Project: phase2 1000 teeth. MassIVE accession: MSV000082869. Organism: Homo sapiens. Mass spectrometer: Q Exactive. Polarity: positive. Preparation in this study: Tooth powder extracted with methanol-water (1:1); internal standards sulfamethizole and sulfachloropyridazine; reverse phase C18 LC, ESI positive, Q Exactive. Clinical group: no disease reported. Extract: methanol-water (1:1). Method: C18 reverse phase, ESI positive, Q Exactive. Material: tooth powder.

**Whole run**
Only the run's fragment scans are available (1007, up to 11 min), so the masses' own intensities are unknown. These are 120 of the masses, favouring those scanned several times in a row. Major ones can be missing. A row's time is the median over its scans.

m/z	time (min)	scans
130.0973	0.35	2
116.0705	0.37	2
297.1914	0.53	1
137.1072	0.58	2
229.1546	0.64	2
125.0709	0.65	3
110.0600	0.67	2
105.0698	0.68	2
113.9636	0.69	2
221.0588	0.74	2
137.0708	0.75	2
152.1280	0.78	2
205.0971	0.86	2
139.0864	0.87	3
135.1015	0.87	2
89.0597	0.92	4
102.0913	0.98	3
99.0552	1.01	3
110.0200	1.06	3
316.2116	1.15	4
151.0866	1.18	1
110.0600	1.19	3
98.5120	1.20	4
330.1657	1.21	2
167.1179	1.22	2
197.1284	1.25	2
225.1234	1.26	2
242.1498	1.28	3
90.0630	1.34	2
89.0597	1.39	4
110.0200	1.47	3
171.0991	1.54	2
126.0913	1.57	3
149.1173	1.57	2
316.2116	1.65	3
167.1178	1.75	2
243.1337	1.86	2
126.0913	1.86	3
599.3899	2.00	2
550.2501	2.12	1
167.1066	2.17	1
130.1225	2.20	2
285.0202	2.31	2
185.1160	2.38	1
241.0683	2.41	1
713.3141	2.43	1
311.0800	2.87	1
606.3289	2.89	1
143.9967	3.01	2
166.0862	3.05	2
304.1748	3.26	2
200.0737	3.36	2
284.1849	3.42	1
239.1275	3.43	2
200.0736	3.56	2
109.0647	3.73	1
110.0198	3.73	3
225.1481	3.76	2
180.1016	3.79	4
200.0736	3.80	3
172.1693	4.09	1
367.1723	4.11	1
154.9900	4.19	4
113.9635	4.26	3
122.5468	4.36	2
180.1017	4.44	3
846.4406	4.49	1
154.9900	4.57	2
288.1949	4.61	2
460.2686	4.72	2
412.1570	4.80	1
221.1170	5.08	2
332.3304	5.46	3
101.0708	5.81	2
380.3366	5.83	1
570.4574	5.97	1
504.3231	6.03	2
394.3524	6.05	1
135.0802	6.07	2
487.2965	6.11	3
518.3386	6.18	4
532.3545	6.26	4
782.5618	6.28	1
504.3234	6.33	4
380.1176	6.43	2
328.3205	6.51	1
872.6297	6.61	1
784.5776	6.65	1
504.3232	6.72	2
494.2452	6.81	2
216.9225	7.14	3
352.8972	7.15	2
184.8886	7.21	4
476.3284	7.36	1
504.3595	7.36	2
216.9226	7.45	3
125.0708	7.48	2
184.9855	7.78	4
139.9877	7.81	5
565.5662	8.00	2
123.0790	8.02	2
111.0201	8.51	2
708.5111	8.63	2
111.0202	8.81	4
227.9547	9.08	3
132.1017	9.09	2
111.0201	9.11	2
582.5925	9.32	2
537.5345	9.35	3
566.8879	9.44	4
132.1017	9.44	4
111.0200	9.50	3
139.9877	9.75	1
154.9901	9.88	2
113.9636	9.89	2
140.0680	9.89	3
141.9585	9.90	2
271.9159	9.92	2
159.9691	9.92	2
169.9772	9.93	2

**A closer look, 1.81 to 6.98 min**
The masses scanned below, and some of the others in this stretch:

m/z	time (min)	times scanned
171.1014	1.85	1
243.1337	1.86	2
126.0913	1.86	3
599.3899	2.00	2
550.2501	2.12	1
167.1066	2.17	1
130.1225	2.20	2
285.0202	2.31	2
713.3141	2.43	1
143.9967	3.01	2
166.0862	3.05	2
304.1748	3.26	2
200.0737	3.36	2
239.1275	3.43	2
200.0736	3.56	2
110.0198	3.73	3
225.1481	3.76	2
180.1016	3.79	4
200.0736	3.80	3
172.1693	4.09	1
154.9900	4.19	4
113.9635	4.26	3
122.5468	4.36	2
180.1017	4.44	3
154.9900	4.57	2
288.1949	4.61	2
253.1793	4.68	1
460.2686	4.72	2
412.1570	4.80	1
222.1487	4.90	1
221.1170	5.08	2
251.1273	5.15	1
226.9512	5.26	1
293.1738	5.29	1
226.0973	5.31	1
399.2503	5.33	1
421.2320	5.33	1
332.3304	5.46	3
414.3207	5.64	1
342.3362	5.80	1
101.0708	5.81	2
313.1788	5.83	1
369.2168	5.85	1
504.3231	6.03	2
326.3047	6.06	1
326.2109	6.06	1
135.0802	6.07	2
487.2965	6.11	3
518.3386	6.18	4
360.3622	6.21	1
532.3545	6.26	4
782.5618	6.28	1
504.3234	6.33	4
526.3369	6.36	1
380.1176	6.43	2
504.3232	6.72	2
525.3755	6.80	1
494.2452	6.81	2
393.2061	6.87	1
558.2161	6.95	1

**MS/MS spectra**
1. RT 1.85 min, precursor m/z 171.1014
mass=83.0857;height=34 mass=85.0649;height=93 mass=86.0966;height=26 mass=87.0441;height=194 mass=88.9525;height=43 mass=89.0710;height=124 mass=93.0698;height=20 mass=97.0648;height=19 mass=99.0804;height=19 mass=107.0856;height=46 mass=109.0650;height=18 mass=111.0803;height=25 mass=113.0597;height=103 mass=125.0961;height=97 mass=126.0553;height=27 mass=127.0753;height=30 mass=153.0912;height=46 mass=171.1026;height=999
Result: Neutral losses: H2O to 153.0912, CH2O2 to 125.0961, C2H4O2 to 111.0803, CH2O2 + H2O to 107.0856. Small ions: 127.0753 C7H11O2+, 126.0553 C6H8NO2+, 125.0961 C8H13O+, 113.0597 C6H9O2+, 111.0803 C7H11O+, 109.0650 C7H9O+, 107.0856 C8H11+, 99.0804 C6H11O+, 97.0648 C6H9O+, 93.0698 C7H9+, 87.0441 C4H7O2+, 85.0649 C5H9O+, 83.0857 C6H11+.

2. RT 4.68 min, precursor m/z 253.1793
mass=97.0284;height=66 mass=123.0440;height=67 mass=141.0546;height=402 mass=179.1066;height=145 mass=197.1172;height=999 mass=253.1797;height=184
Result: Likely formula C15H24O3 ([M+H]+, ion C15H25O3+).
Structure candidates for C15H24O3 [M+H]+, most likely first:
  0.09 5,7-ditert-butyl-8-oxabicyclo[3.2.1]octane-3,6-dione, CC(C)(C)C1C(=O)C2(C(C)(C)C)CC(=O)CC1O2
  0.04 CC(C)(C)CC(=O)C=CC=CC(=O)OC(C)(C)C (in silico)
  0.87 none of these
Fragment ions:
  253.1797: precursor
  197.1172: C11H17O3+ (loss of C4H8)
  179.1066: C11H15O2+ (loss of C4H10O)
  141.0546: C7H9O3+
  123.0440: C7H7O2+
  97.0284: C5H5O2+

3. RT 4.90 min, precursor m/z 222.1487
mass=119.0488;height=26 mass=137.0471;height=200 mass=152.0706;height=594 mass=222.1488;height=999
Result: Ion formula C13H20NO2+; adduct and structure open. Likely class: Benzene and substituted derivatives.
Fragment ions:
  222.1488: precursor
  152.0706: C8H10NO2+ (loss of C5H10)
  137.0471: C7H7NO2+•
  119.0488: C8H7O+

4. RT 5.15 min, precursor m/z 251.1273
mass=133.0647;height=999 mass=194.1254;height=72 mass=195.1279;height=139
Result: Likely formula C14H18O4 ([M+H]+, ion C14H19O4+). Likely class: Benzene and substituted derivatives.
Fragment ions:
  133.0647: C9H9O+

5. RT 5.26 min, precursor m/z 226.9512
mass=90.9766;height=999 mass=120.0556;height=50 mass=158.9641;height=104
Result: Likely salt cluster ion. A better scan would help confirm this.

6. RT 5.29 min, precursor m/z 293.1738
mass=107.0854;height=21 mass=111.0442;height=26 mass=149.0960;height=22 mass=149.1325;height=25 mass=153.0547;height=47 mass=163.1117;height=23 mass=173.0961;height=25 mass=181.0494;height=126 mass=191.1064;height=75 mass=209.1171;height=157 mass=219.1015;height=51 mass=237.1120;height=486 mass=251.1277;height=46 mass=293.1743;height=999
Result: Likely formula C17H24O4 ([M+H]+, ion C17H25O4+).
Fragment ions:
  293.1743: precursor
  251.1277: C14H19O4+ (loss of C3H6)
  237.1120: C13H17O4+ (loss of C4H8)
  219.1015: C13H15O3+ (loss of C4H10O)
  209.1171: C12H17O3+ (loss of C5H8O)
  191.1064: C12H15O2+
  181.0494: C9H9O4+
  173.0961: C12H13O+
  163.1117: C11H15O+
  153.0547: C8H9O3+
  149.1325: C11H17+
  149.0960: C10H13O+
  111.0442: C6H7O2+
  107.0854: C8H11+

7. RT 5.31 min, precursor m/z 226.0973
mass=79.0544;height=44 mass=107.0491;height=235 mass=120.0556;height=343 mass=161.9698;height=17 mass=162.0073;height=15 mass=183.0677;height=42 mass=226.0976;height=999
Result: [M+H]+ of Drometrizole (C13H11N3O); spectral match. Cc1ccc(O)c(-n2nc3ccccc3n2)c1.
Fragment ions:
  226.0976: precursor
  183.0677: C12H9NO+•
  120.0556: C6H6N3+
  107.0491: C7H7O+
  79.0544: C6H7+

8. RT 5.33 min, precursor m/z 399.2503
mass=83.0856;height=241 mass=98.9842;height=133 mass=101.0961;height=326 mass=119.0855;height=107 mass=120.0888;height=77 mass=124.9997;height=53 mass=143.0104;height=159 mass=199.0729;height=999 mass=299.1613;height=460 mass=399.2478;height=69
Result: Tri(butoxyethyl)phosphate, C18H39O7P, [M+H]+, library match (level 2). SMILES CCCCOCCOP(=O)(OCCOCCCC)OCCOCCCC Regioisomers cannot be ruled out by MS2.
Fragment ions:
  399.2478: precursor
  299.1613: C12H28O6P+
  199.0729: C6H16O5P+
  143.0104: C2H8O5P+
  124.9997: C2H6O4P+
  101.0961: C6H13O+
  98.9842: H4O4P+
  83.0856: C6H11+

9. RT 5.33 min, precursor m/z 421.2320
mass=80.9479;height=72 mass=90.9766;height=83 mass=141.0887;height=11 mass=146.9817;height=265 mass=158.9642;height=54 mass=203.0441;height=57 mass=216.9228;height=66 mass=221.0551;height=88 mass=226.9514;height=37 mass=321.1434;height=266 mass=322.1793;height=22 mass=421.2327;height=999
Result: Appears at about the same time as scan 8, and together they fit one molecule, C18H39O7P, as [M+H]+ there and [M+Na]+ here. So this ion is probably C18H39NaO7P+.
Structure candidates for C18H39O7P [M+Na]+, most likely first:
  0.17 Tri(butoxyethyl)phosphate, CCCCOCCOP(=O)(OCCOCCCC)OCCOCCCC
  0.83 none of these
Fragment ions:
  421.2327: precursor
  321.1434: C12H27NaO6P+
  221.0551: C6H15NaO5P+
  203.0441: C6H13NaO4P+
  146.9817: C2H5NaO4P+
  141.0887: C6H14NaO2+

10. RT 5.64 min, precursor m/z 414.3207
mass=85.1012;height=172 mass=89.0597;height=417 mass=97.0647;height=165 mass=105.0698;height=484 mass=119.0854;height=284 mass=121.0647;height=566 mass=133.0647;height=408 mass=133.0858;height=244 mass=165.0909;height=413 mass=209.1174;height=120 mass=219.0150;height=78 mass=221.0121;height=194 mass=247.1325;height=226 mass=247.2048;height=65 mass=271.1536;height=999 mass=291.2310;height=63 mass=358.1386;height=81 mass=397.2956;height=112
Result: Likely formula C23H40O5 ([M+NH4]+, ion C23H44NO5+).
Fragment ions:
  397.2956: C23H41O5+ (loss of NH3)
  271.1536: C14H23O5+
  209.1174: C12H17O3+
  165.0909: C10H13O2+
  133.0647: C9H9O+
  121.0647: C8H9O+
  119.0854: C9H11+
  105.0698: C8H9+
  97.0647: C6H9O+
  85.1012: C6H13+

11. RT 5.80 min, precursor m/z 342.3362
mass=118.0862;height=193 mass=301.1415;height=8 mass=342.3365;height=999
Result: Ion formula C21H44NO2+; adduct and structure open.
Structure candidates, most likely first:
  0.15 (2-hexadecoxy-2-oxoethyl)-trimethylazanium, CCCCCCCCCCCCCCCCOC(=O)C[N+](C)(C)C as [M]+
  0.03 hexadecyl 5-aminopentanoate, CCCCCCCCCCCCCCCCOC(=O)CCCCN as [M+H]+
  0.82 none of these
Fragment ions:
  342.3365: precursor
  118.0862: C5H12NO2+

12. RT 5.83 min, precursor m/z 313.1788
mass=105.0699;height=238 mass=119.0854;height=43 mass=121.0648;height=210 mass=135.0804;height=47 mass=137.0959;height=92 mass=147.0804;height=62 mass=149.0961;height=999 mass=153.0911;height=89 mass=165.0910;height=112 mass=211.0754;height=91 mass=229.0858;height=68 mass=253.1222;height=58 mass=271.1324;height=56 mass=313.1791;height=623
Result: Best ion formula, uncertain: C20H25O3+.
Fragment ions:
  313.1791: precursor
  271.1324: C17H19O3+ (loss of C3H6)
  253.1222: C17H17O2+ (loss of C3H8O)
  229.0858: C14H13O3+ (loss of C6H12)
  211.0754: C14H11O2+
  165.0910: C10H13O2+
  153.0911: C9H13O2+
  149.0961: C10H13O+
  147.0804: C10H11O+
  137.0959: C9H13O+
  135.0804: C9H11O+
  121.0648: C8H9O+
  119.0854: C9H11+
  105.0699: C8H9+

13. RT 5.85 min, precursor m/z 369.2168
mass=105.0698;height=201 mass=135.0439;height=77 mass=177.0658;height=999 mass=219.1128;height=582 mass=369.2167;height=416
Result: Likely formula C22H28N2O3 ([M+H]+, ion C22H29N2O3+).
Fragment ions:
  369.2167: precursor
  219.1128: C12H15N2O2+
  177.0658: C9H9N2O2+
  135.0439: C8H7O2+
  105.0698: C8H9+

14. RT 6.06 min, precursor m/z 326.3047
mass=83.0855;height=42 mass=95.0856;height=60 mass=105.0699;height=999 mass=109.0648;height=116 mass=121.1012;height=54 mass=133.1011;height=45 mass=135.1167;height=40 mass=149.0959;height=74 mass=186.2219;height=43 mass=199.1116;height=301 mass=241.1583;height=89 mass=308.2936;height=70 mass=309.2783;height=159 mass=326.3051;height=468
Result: Ion formula C20H40NO2+; adduct and structure open.
Fragment ions:
  326.3051: precursor
  309.2783: C20H37O2+ (loss of NH3)
  308.2936: C20H38NO+ (loss of H2O)
  186.2219: C12H28N+
  149.0959: C10H13O+
  135.1167: C10H15+
  133.1011: C10H13+
  121.1012: C9H13+
  109.0648: C7H9O+
  105.0699: C8H9+
  95.0856: C7H11+
  83.0855: C6H11+

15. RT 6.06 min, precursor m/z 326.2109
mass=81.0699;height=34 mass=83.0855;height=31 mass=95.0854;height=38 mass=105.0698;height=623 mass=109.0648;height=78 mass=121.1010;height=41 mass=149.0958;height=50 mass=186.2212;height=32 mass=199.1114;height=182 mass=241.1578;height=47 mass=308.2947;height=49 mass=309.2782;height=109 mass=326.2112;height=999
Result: Ion formula C21H28NO2+; adduct and structure open.
Fragment ions:
  326.2112: precursor
  241.1578: C17H21O+ (loss of C4H7NO)
  199.1114: C14H15O+
  149.0958: C10H13O+
  121.1010: C9H13+
  109.0648: C7H9O+
  105.0698: C8H9+
  95.0854: C7H11+
  83.0855: C6H11+
  81.0699: C6H9+

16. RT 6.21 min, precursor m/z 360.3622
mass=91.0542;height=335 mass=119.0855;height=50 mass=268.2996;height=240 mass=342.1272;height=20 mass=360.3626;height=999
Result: [M]+ of C25H46N: Cetalkonium, CCCCCCCCCCCCCCCC[N+](C)(C)Cc1ccccc1, or an isomer much like it. Likely class: Benzene and substituted derivatives.
Fragment ions:
  360.3626: precursor
  268.2996: C18H38N+ (loss of C7H8)
  119.0855: C9H11+
  91.0542: C7H7+

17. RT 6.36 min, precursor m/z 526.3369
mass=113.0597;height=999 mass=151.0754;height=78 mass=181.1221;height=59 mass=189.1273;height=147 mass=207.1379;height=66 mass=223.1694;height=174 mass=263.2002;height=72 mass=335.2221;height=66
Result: Ion formula C28H48NO8+; adduct and structure open.
Fragment ions:
  335.2221: C20H31O4+
  263.2002: C17H27O2+
  223.1694: C14H23O2+
  207.1379: C13H19O2+
  189.1273: C13H17O+
  181.1221: C11H17O2+
  151.0754: C9H11O2+
  113.0597: C6H9O2+

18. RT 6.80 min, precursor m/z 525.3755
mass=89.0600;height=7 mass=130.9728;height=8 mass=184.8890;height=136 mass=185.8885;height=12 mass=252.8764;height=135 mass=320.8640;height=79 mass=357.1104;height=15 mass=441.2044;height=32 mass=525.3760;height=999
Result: Best ion formula, uncertain: C28H54NaO7+. This ion alone may not settle the call.

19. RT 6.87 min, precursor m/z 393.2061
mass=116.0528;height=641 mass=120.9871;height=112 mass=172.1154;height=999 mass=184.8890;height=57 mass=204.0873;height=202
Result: Likely formula C18H36N2OS3 ([M+H]+, ion C18H37N2OS3+).
Structure candidates for C18H36N2OS3 [M+H]+, most likely first:
  0.10 CCCCN(CCCC)C(=O)SSC(=S)N(CCCC)CCCC (in silico)
  0.05 CCCCN(CCCC)C(=S)S(=O)C(=S)N(CCCC)CCCC (in silico)
  0.85 none of these
Fragment ions:
  204.0873: C9H18NS2+
  172.1154: C9H18NS+
  116.0528: C5H10NS+

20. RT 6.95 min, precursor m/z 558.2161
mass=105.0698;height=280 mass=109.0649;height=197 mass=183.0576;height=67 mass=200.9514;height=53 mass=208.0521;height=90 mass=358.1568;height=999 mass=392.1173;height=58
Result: Small ions: 109.0649 C7H9O+, 105.0698 C8H9+.

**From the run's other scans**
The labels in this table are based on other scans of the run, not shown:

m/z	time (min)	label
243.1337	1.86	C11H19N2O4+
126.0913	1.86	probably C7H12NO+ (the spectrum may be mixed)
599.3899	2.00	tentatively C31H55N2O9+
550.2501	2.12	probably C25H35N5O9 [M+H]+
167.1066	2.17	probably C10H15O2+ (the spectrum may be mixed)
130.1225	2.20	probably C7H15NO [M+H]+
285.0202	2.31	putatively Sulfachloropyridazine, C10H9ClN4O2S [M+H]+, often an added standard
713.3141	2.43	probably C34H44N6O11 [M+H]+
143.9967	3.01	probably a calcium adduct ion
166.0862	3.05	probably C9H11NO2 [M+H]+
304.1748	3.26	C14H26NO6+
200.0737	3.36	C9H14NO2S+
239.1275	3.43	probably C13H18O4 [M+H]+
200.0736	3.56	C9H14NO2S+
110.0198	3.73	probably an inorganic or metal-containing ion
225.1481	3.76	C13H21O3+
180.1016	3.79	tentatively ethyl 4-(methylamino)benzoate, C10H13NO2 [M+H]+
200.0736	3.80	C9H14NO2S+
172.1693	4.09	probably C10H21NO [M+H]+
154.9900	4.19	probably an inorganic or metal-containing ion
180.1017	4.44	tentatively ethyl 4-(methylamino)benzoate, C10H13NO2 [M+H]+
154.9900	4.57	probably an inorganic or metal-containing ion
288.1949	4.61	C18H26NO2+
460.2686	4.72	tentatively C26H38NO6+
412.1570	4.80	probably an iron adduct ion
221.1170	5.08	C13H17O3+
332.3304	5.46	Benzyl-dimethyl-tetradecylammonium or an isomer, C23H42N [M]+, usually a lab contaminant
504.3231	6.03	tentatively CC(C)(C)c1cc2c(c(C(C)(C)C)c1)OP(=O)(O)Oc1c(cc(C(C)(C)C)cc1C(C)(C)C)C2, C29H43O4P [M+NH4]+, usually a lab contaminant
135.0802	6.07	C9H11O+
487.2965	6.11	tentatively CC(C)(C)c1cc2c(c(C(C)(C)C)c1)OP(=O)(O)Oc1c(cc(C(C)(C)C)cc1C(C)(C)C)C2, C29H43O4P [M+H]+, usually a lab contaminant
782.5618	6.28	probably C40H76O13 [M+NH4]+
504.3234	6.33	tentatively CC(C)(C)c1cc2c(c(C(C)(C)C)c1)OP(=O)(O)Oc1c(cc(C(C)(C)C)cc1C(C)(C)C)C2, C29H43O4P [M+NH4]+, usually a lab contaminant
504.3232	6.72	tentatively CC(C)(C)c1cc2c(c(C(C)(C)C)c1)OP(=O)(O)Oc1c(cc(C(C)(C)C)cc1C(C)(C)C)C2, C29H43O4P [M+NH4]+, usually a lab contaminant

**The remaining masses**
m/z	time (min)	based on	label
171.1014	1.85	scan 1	unknown
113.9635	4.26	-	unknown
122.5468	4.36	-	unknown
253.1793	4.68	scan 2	probably C15H24O3 [M+H]+
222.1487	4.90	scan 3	C13H20NO2+
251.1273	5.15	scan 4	probably C14H18O4 [M+H]+
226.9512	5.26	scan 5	probably a salt cluster ion
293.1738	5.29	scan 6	probably C17H24O4 [M+H]+
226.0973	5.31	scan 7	putatively Drometrizole, C13H11N3O [M+H]+, usually a lab contaminant
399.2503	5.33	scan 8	putatively Tri(butoxyethyl)phosphate, C18H39O7P [M+H]+, usually a lab contaminant
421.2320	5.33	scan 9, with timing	probably [M+Na]+ of the molecule that gives 399.2503 (putatively Tri(butoxyethyl)phosphate), usually a lab contaminant
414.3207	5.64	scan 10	probably C23H40O5 [M+NH4]+
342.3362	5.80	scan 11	C21H44NO2+
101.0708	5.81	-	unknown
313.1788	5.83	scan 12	tentatively C20H25O3+
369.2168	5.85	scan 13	probably C22H28N2O3 [M+H]+
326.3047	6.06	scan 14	C20H40NO2+
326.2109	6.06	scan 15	C21H28NO2+
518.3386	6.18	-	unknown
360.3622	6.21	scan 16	Cetalkonium or an isomer, C25H46N [M]+, usually a lab contaminant
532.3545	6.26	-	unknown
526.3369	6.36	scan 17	C28H48NO8+
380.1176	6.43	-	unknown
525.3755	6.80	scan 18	tentatively C28H54NaO7+
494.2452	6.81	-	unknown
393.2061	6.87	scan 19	probably C18H36N2OS3 [M+H]+
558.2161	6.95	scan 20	unknown

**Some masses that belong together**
- At 5.33 min, 2 masses probably come from one molecule, putatively Tri(butoxyethyl)phosphate (C18H39O7P), usually a lab contaminant: 399.2503 [M+H]+ and 421.2320 [M+Na]+.